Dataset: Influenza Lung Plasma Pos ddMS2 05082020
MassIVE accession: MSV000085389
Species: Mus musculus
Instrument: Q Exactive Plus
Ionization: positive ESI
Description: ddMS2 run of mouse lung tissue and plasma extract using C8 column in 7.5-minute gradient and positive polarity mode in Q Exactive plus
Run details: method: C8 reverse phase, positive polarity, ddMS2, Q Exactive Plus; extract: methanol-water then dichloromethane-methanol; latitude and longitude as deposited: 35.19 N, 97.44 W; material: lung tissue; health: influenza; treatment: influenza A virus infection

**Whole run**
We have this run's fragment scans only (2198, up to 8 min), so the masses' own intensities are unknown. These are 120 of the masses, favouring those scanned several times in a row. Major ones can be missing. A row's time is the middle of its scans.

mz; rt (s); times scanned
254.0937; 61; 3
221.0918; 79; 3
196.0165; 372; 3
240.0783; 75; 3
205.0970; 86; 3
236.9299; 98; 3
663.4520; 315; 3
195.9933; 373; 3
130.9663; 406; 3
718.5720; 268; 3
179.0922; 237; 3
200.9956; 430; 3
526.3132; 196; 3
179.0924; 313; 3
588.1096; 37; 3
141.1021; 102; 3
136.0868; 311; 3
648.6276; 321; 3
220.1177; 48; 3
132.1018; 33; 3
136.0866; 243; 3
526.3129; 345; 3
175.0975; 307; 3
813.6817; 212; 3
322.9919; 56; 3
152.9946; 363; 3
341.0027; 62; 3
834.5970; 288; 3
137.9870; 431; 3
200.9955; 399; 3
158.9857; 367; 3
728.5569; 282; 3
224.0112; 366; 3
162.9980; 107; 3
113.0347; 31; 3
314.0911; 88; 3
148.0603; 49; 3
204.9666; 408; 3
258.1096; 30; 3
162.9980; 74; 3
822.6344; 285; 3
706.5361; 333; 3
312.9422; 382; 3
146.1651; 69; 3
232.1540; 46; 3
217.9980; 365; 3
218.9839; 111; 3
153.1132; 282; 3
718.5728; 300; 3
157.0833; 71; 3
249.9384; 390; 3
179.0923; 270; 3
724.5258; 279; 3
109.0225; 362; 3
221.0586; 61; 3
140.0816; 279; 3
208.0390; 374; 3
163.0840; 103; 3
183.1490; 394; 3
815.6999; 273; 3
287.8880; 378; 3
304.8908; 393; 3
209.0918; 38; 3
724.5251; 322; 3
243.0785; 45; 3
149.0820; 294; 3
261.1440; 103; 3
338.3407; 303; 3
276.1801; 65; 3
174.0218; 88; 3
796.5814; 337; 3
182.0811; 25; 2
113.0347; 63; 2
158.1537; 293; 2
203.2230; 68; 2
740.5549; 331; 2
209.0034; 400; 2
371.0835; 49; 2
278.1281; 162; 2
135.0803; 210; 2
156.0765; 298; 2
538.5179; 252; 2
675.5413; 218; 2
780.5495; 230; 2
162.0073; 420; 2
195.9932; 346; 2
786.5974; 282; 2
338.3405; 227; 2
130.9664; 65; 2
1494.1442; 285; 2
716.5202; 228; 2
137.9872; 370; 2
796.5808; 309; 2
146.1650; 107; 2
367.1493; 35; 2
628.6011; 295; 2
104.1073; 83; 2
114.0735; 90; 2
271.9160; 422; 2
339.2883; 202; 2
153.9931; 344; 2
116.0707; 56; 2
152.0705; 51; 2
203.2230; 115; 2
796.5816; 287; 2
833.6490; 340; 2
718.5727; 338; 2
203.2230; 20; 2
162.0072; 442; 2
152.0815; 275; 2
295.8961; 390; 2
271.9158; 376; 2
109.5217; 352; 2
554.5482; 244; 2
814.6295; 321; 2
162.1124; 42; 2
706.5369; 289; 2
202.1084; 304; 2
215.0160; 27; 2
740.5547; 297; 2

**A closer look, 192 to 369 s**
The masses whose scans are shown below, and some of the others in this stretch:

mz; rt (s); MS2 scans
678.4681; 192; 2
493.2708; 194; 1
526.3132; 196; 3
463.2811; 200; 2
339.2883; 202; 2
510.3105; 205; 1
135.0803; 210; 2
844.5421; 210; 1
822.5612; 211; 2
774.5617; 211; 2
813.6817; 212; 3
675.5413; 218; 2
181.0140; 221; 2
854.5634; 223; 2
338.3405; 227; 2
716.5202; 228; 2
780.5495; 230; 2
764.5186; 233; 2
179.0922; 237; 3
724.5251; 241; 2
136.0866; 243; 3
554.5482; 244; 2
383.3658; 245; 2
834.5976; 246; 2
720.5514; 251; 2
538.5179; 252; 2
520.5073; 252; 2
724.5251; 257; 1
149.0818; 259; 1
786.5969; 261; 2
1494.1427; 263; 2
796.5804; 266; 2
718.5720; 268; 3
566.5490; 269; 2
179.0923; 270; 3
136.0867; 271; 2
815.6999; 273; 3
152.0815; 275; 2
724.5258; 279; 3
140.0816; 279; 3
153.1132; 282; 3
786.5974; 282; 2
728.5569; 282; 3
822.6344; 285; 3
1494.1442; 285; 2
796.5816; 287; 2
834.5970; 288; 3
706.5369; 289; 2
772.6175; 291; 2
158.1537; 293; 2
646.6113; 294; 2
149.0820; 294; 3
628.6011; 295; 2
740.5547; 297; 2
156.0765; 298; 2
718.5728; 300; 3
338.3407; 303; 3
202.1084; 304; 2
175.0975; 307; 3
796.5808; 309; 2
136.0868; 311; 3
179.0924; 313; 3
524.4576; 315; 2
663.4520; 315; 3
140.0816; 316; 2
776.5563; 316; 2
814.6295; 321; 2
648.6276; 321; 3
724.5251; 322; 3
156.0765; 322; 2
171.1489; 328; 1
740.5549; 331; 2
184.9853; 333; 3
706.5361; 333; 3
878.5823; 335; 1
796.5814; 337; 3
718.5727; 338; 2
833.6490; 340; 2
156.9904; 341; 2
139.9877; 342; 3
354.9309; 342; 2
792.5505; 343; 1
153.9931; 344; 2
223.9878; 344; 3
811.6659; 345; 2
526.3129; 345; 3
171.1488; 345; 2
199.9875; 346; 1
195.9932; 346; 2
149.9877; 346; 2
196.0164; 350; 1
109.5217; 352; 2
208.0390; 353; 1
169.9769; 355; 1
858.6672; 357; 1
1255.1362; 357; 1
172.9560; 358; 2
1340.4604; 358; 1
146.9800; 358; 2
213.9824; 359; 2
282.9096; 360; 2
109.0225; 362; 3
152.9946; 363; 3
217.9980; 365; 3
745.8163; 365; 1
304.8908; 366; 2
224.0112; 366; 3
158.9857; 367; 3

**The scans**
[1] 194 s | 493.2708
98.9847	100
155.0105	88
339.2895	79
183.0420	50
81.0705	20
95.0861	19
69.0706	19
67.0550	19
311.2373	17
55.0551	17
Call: Low-mass fragments fit 95.0861 C7H11+, 81.0705 C6H9+, 69.0706 C5H9+, 67.0550 C5H7+, 55.0551 C4H7+. Formula candidates: C27H42O6P+, score 0.37. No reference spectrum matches.

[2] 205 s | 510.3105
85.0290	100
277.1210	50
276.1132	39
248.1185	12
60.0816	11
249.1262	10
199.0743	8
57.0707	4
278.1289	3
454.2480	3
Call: Low-mass fragments fit 85.0290 C4H5O2+, 60.0816 C3H10N+. Formula candidates: C33H40N3O2+, score 0.14. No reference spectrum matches.

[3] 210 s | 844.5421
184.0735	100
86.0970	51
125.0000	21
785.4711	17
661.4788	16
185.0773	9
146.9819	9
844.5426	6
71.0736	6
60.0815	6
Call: Best ion formula, uncertain: C46H80NNaO9P+.
Assigned peaks: m/z 844.5426 precursor | m/z 146.9819 C2H5NaO4P+ | m/z 86.0970 C5H12N+ | m/z 60.0815 C3H10N+

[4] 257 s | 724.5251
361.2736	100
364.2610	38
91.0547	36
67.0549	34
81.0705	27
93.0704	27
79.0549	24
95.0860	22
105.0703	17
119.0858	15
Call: [M+H]+ of PE O-36:5, C41H74NO7P.
Assigned peaks: m/z 364.2610 C18H39NO4P+ | m/z 361.2736 C23H37O3+ | m/z 119.0858 C9H11+ | m/z 105.0703 C8H9+ | m/z 95.0860 C7H11+ | m/z 93.0704 C7H9+ | m/z 91.0547 C7H7+ | m/z 81.0705 C6H9+ | m/z 79.0549 C6H7+ | m/z 67.0549 C5H7+

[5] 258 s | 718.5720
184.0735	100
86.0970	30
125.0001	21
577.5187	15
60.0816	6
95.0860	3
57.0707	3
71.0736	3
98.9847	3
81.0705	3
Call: ether phosphatidylcholine; PC O-32:1; C40H80NO7P; [M+H]+.
Assigned peaks: m/z 577.5187 C37H69O4+ | m/z 184.0735 C5H15NO4P+ | m/z 125.0001 C2H6O4P+ | m/z 86.0970 C5H12N+ | m/z 60.0816 C3H10N+

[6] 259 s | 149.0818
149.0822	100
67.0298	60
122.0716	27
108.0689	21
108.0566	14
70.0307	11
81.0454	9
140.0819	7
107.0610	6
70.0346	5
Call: The ion is C7H9N4+.
Assigned peaks: m/z 149.0822 precursor | m/z 122.0716 C6H8N3+ (HCN lost) | m/z 108.0689 C6H8N2+• | m/z 108.0566 C5H6N3+ (C2H3N lost) | m/z 107.0610 C6H7N2+ (CH2N2 lost) | m/z 81.0454 C4H5N2+ (C3H4N2 lost) | m/z 67.0298 C3H3N2+ (C4H6N2 lost)

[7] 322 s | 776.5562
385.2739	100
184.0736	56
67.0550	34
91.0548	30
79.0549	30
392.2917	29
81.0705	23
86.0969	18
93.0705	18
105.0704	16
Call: Best ion formula, uncertain: C45H79NO7P+.
Assigned peaks: m/z 392.2917 C24H40O4+• | m/z 184.0736 C5H15NO4P+ | m/z 105.0704 C8H9+ | m/z 93.0705 C7H9+ | m/z 91.0548 C7H7+ | m/z 86.0969 C5H12N+ | m/z 81.0705 C6H9+ | m/z 79.0549 C6H7+ | m/z 67.0550 C5H7+

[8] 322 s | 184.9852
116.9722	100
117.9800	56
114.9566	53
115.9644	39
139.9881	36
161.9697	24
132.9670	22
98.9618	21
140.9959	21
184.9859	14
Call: Reads as inorganic or metal-containing ion.

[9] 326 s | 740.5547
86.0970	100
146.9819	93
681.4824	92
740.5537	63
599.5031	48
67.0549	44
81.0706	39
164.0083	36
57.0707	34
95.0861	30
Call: Low-mass fragments fit 95.0861 C7H11+, 86.0970 C5H12N+, 81.0706 C6H9+, 67.0549 C5H7+, 57.0707 C4H9+. Formula candidates: C40H80NNaO7P+, score 0.43. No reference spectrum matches. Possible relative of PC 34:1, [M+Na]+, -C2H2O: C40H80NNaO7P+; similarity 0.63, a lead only.

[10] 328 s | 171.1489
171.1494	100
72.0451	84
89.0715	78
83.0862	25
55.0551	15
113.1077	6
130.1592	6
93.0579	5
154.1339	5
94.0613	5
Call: Likely formula C9H18N2O ([M+H]+, ion C9H19N2O+).
Assigned peaks: m/z 171.1494 precursor | m/z 113.1077 C6H13N2+ (C3H6O lost) | m/z 89.0715 C3H9N2O+ (C6H10 lost) | m/z 83.0862 C6H11+ (C3H8N2O lost) | m/z 72.0451 C3H6NO+ (C6H13N lost) | m/z 55.0551 C4H7+
Structure candidates for C9H18N2O [M+H]+, most likely first: 3-Cyclohexyl-1,1-dimethylurea, CN(C)C(=O)NC1CCCCC1, p=28% | other, p=72%

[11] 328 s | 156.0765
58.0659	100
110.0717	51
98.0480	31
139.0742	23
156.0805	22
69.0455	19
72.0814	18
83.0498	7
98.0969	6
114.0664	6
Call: Likely formula C6H9N3O2 ([M+H]+, ion C6H10N3O2+).
Assigned peaks: m/z 139.0742 C6H9N3O+• | m/z 114.0664 C4H8N3O+ (C2H2O lost) | m/z 110.0717 C5H8N3+ (CH2O2 lost) | m/z 83.0498 C5H7O+ (CH3N3O lost) | m/z 72.0814 C4H10N+ (C2N2O2 lost) | m/z 69.0455 C3H5N2+ (C3H5NO2 lost) | m/z 58.0659 C3H8N+ (C3H2N2O2 lost)
Structure candidates for C6H9N3O2 [M+H]+, most likely first: histidine, NC(Cc1c[nH]cn1)C(=O)O, p=36% | other, p=64%

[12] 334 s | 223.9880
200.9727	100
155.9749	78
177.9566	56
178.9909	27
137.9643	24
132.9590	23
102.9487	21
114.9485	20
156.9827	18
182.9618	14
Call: Reads as inorganic or metal-containing ion.

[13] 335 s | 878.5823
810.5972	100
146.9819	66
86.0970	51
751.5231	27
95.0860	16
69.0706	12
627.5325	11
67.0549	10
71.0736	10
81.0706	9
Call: Best ion formula, uncertain: C47H86NNaO10P+. Another ion of the same compound would help confirm this.
Assigned peaks: m/z 627.5325 C39H72NaO4+ | m/z 146.9819 C2H5NaO4P+ | m/z 95.0860 C7H11+ | m/z 86.0970 C5H12N+ | m/z 81.0706 C6H9+ | m/z 69.0706 C5H9+ | m/z 67.0549 C5H7+

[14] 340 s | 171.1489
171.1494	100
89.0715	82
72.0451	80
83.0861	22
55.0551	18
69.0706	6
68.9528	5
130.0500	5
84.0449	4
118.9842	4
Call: [M+H]+ of C9H18N2O; best candidate, uncertain: 3-Cyclohexyl-1,1-dimethylurea, CN(C)C(=O)NC1CCCCC1.
Assigned peaks: m/z 171.1494 precursor | m/z 89.0715 C3H9N2O+ (C6H10 lost) | m/z 84.0449 C4H6NO+ (C5H13N lost) | m/z 83.0861 C6H11+ (C3H8N2O lost) | m/z 72.0451 C3H6NO+ (C6H13N lost) | m/z 69.0706 C5H9+ | m/z 55.0551 C4H7+
Structure candidates for C9H18N2O [M+H]+, most likely first: 3-Cyclohexyl-1,1-dimethylurea, CN(C)C(=O)NC1CCCCC1, p=54% | other, p=46%

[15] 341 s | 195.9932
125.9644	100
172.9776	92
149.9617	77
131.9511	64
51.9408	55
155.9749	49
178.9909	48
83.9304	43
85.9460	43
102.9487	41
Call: Reads as inorganic or metal-containing ion.

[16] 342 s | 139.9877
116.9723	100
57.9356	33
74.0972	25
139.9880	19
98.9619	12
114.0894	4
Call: Reads as inorganic or metal-containing ion.

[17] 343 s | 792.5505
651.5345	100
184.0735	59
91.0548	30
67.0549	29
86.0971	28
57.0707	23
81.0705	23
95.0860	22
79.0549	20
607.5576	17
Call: Best ion formula, uncertain: C45H79NO8P+.
Assigned peaks: m/z 184.0735 C5H15NO4P+ | m/z 95.0860 C7H11+ | m/z 91.0548 C7H7+ | m/z 86.0971 C5H12N+ | m/z 81.0705 C6H9+ | m/z 79.0549 C6H7+ | m/z 67.0549 C5H7+ | m/z 57.0707 C4H9+

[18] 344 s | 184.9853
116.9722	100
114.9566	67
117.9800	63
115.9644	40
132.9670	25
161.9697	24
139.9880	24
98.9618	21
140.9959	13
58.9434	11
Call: Reads as inorganic or metal-containing ion.

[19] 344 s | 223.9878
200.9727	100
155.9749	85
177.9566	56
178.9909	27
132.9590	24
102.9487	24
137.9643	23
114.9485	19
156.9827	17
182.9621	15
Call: Reads as inorganic or metal-containing ion.

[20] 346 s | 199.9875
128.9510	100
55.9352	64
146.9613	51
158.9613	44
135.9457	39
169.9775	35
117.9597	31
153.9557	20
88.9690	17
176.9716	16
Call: Reads as inorganic or metal-containing ion.

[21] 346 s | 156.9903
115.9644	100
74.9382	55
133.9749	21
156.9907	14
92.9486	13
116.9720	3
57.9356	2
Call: Reads as inorganic or metal-containing ion.

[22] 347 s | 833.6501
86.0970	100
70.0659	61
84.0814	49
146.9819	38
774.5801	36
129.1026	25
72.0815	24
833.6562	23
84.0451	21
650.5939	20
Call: Likely formula C47H91N2O6P ([M+Na]+, ion C47H91N2NaO6P+). A better scan would help confirm this.
Assigned peaks: m/z 833.6562 precursor | m/z 774.5801 C44H82NNaO6P+ (C3H9N lost) | m/z 146.9819 C2H5NaO4P+ | m/z 129.1026 C6H13N2O+ | m/z 86.0970 C5H12N+ | m/z 84.0814 C5H10N+ | m/z 84.0451 C4H6NO+ | m/z 72.0815 C4H10N+ | m/z 70.0659 C4H8N+

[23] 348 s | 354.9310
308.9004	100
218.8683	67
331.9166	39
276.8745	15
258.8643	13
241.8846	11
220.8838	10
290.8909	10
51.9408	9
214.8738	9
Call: Reads as inorganic or metal-containing ion.

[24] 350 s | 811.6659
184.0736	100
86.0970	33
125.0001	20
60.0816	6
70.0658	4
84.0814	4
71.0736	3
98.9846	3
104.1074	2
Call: Elutes with scan 22, and together they fit one molecule, C47H91N2O6P, as [M+Na]+ there and [M+H]+ here. sphingomyelin; SM 42:3;O2; C47H91N2O6P; [M+H]+.
Assigned peaks: m/z 184.0736 C5H15NO4P+ | m/z 125.0001 C2H6O4P+ | m/z 86.0970 C5H12N+ | m/z 70.0658 C4H8N+ | m/z 60.0816 C3H10N+

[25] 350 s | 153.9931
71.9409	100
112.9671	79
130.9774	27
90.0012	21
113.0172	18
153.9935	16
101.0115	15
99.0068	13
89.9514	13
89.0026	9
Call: Reads as inorganic or metal-containing ion. A better scan would help confirm this.

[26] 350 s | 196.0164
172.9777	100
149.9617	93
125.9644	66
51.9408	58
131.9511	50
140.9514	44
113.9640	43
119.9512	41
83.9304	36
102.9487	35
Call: Reads as inorganic or metal-containing ion.

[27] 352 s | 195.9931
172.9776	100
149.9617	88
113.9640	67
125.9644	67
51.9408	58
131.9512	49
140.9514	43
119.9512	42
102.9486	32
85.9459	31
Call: Reads as inorganic or metal-containing ion.

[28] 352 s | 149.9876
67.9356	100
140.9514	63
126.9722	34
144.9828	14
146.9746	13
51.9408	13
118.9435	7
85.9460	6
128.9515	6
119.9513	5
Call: Reads as inorganic or metal-containing ion.

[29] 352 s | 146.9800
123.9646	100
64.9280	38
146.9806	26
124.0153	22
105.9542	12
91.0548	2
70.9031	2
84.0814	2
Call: Reads as inorganic or metal-containing ion.

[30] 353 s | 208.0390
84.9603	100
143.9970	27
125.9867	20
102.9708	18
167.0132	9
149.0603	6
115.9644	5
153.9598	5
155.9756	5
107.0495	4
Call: Likely calcium adduct ion: CaC7H10N3O2+.

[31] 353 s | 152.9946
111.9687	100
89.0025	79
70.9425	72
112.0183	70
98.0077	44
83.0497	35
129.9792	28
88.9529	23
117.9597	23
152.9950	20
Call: Reads as inorganic or metal-containing ion. A better scan would help confirm this.

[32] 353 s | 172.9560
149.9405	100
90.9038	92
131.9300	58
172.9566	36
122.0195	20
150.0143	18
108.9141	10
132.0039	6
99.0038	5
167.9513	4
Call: Reads as inorganic or metal-containing ion.

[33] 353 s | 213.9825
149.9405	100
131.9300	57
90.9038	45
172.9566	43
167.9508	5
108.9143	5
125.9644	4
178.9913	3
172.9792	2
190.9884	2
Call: Reads as inorganic or metal-containing ion.

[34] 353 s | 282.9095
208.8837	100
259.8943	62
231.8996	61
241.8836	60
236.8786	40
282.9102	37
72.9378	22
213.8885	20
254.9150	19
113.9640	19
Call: Reads as inorganic or metal-containing ion.

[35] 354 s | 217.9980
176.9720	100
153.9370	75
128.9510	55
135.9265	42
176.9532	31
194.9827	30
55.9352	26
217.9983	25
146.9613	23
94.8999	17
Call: Reads as inorganic or metal-containing ion.

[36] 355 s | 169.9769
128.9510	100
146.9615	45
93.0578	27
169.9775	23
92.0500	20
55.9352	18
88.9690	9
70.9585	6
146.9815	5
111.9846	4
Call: Reads as inorganic or metal-containing ion.

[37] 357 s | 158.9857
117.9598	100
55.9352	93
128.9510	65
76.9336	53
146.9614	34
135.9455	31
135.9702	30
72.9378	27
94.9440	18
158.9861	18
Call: Reads as inorganic or metal-containing ion.

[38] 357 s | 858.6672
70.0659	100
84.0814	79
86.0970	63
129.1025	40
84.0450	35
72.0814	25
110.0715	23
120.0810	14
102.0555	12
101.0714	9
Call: Low-mass fragments fit 120.0810 C8H10N+, 110.0715 C5H8N3+, 102.0555 C4H8NO2+, 101.0714 C4H9N2O+, 86.0970 C5H12N+, 84.0814 C5H10N+, 84.0450 C4H6NO+, 72.0814 C4H10N+, 70.0659 C4H8N+. Formula: undetermined. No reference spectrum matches.

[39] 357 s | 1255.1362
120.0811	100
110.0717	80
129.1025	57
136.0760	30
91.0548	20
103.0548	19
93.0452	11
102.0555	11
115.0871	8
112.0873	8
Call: Low-mass fragments fit 120.0811 C8H10N+, 115.0871 C5H11N2O+, 112.0873 C5H10N3+, 110.0717 C5H8N3+, 103.0548 C8H7+, 102.0555 C4H8NO2+, 93.0452 C5H5N2+, 91.0548 C7H7+. Formula: undetermined. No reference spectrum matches.

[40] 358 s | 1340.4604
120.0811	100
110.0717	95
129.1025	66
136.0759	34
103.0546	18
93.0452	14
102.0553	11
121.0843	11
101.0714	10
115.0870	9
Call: Low-mass fragments fit 120.0811 C8H10N+, 115.0870 C5H11N2O+, 110.0717 C5H8N3+, 103.0546 C8H7+, 102.0553 C4H8NO2+, 101.0714 C4H9N2O+, 93.0452 C5H5N2+. Formula: undetermined. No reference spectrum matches.

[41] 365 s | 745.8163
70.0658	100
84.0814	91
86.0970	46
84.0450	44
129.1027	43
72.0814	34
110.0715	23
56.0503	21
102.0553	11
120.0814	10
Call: Low-mass fragments fit 129.1027 C6H13N2O+, 120.0814 C8H10N+, 110.0715 C5H8N3+, 102.0553 C4H8NO2+, 86.0970 C5H12N+, 84.0814 C5H10N+, 84.0450 C4H6NO+, 72.0814 C4H10N+, 70.0658 C4H8N+, 56.0503 C3H6N+. Formula: undetermined. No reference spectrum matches.

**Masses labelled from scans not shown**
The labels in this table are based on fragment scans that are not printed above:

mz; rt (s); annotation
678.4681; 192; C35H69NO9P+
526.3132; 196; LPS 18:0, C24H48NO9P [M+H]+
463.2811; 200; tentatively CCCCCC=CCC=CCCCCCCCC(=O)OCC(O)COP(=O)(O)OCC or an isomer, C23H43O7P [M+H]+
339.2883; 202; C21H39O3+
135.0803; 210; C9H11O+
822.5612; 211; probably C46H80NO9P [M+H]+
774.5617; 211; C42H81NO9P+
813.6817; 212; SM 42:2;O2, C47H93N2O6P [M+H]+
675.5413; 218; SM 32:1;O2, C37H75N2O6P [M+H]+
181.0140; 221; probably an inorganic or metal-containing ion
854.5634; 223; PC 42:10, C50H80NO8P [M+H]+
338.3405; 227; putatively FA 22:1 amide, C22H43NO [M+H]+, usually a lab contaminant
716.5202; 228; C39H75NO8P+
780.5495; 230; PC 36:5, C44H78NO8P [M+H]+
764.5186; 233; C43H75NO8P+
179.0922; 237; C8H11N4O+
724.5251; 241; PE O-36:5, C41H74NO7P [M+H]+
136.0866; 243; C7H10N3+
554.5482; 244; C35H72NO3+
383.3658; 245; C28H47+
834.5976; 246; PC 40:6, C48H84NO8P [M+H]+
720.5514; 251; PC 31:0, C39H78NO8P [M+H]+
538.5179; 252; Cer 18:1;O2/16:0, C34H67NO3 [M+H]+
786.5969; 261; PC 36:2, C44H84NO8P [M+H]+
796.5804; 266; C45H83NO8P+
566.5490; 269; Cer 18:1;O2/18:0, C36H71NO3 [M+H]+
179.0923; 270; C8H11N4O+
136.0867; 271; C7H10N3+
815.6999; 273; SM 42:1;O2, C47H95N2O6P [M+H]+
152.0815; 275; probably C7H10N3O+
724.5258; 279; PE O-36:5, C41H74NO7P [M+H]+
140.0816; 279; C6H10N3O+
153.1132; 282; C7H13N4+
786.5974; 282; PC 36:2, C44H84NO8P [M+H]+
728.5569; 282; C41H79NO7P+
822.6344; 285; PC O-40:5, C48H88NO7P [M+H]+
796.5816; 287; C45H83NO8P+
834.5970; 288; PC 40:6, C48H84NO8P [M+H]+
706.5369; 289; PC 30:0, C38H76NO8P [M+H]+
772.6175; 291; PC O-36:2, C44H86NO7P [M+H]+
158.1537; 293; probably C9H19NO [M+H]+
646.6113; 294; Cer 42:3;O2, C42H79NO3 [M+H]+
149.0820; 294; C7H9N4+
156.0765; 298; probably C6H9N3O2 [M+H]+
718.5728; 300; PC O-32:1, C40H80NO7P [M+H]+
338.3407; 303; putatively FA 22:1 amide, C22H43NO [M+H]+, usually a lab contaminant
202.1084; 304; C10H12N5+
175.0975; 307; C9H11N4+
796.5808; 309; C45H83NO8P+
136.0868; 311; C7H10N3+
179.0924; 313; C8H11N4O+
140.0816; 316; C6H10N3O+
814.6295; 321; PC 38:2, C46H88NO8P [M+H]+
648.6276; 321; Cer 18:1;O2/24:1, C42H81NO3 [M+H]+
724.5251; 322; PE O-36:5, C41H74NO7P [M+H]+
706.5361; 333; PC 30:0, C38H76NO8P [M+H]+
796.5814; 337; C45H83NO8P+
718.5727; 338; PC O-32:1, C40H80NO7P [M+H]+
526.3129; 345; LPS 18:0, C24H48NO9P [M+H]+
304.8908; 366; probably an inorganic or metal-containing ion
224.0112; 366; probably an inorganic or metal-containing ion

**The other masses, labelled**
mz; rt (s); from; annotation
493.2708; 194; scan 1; not assigned
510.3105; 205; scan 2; not assigned
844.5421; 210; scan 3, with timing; probably [M+Na]+ of the molecule that gives 822.5612 (C46H80NO9P)
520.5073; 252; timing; probably [M+H-H2O]+ of the molecule that gives 538.5179 (Cer 18:1;O2/16:0)
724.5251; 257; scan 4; PE O-36:5, C41H74NO7P [M+H]+
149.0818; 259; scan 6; C7H9N4+
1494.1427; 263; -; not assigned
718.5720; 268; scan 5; PC O-32:1, C40H80NO7P [M+H]+
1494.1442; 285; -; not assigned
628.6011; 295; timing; probably [M+H-H2O]+ of the molecule that gives 646.6113 (Cer 42:3;O2)
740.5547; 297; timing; probably [M+Na]+ of the molecule that gives 718.5728 (PC O-32:1)
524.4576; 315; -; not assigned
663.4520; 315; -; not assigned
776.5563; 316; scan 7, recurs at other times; tentatively C45H79NO7P+ (perhaps background, or a peak's tail)
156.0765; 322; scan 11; probably C6H9N3O2 [M+H]+
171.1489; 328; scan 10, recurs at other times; probably C9H18N2O [M+H]+ (perhaps background, or a peak's tail)
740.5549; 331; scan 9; not assigned
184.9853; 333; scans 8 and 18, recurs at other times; probably an inorganic or metal-containing ion (perhaps background, or a peak's tail)
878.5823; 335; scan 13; tentatively C47H86NNaO10P+
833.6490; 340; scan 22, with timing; probably [M+Na]+ of the molecule that gives 811.6659 (SM 42:3;O2)
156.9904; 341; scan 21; probably an inorganic or metal-containing ion
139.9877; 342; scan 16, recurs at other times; probably an inorganic or metal-containing ion (perhaps background, or a peak's tail)
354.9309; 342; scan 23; probably an inorganic or metal-containing ion
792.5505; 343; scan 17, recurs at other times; tentatively C45H79NO8P+ (perhaps background, or a peak's tail)
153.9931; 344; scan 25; probably an inorganic or metal-containing ion
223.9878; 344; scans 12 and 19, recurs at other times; probably an inorganic or metal-containing ion (perhaps background, or a peak's tail)
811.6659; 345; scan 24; SM 42:3;O2, C47H91N2O6P [M+H]+
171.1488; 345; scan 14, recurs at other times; tentatively 3-Cyclohexyl-1,1-dimethylurea, C9H18N2O [M+H]+ (perhaps background, or a peak's tail)
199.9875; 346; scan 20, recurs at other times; probably an inorganic or metal-containing ion (perhaps background, or a peak's tail)
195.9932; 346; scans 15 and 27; probably an inorganic or metal-containing ion
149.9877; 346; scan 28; probably an inorganic or metal-containing ion
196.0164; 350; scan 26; probably an inorganic or metal-containing ion
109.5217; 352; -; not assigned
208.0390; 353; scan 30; probably a calcium adduct ion
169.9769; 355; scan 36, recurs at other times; probably an inorganic or metal-containing ion (perhaps background, or a peak's tail)
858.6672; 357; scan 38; not assigned
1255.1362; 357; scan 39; not assigned
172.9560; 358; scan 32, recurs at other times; probably an inorganic or metal-containing ion (perhaps background, or a peak's tail)
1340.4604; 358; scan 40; not assigned
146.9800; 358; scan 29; probably an inorganic or metal-containing ion
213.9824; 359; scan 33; probably an inorganic or metal-containing ion
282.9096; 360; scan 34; probably an inorganic or metal-containing ion
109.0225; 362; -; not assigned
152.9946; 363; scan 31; probably an inorganic or metal-containing ion
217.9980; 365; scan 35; probably an inorganic or metal-containing ion
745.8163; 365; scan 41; not assigned
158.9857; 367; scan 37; probably an inorganic or metal-containing ion

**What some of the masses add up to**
- At 211 s, 2 masses probably come from one molecule, C46H80NO9P: 822.5612 [M+H]+ and 844.5421 [M+Na]+.
- At 252 s, 2 masses probably come from one molecule, Cer 18:1;O2/16:0 (C34H67NO3): 538.5179 [M+H]+ and 520.5073 [M+H-H2O]+.
- At 294 s, 2 masses probably come from one molecule, Cer 42:3;O2 (C42H79NO3): 646.6113 [M+H]+ and 628.6011 [M+H-H2O]+.
- At 300 s, 2 masses probably come from one molecule, PC O-32:1 (C40H80NO7P): 718.5728 [M+H]+ and 740.5547 [M+Na]+.
- At 345 s, 2 masses probably come from one molecule, SM 42:3;O2 (C47H91N2O6P): 811.6659 [M+H]+ and 833.6490 [M+Na]+.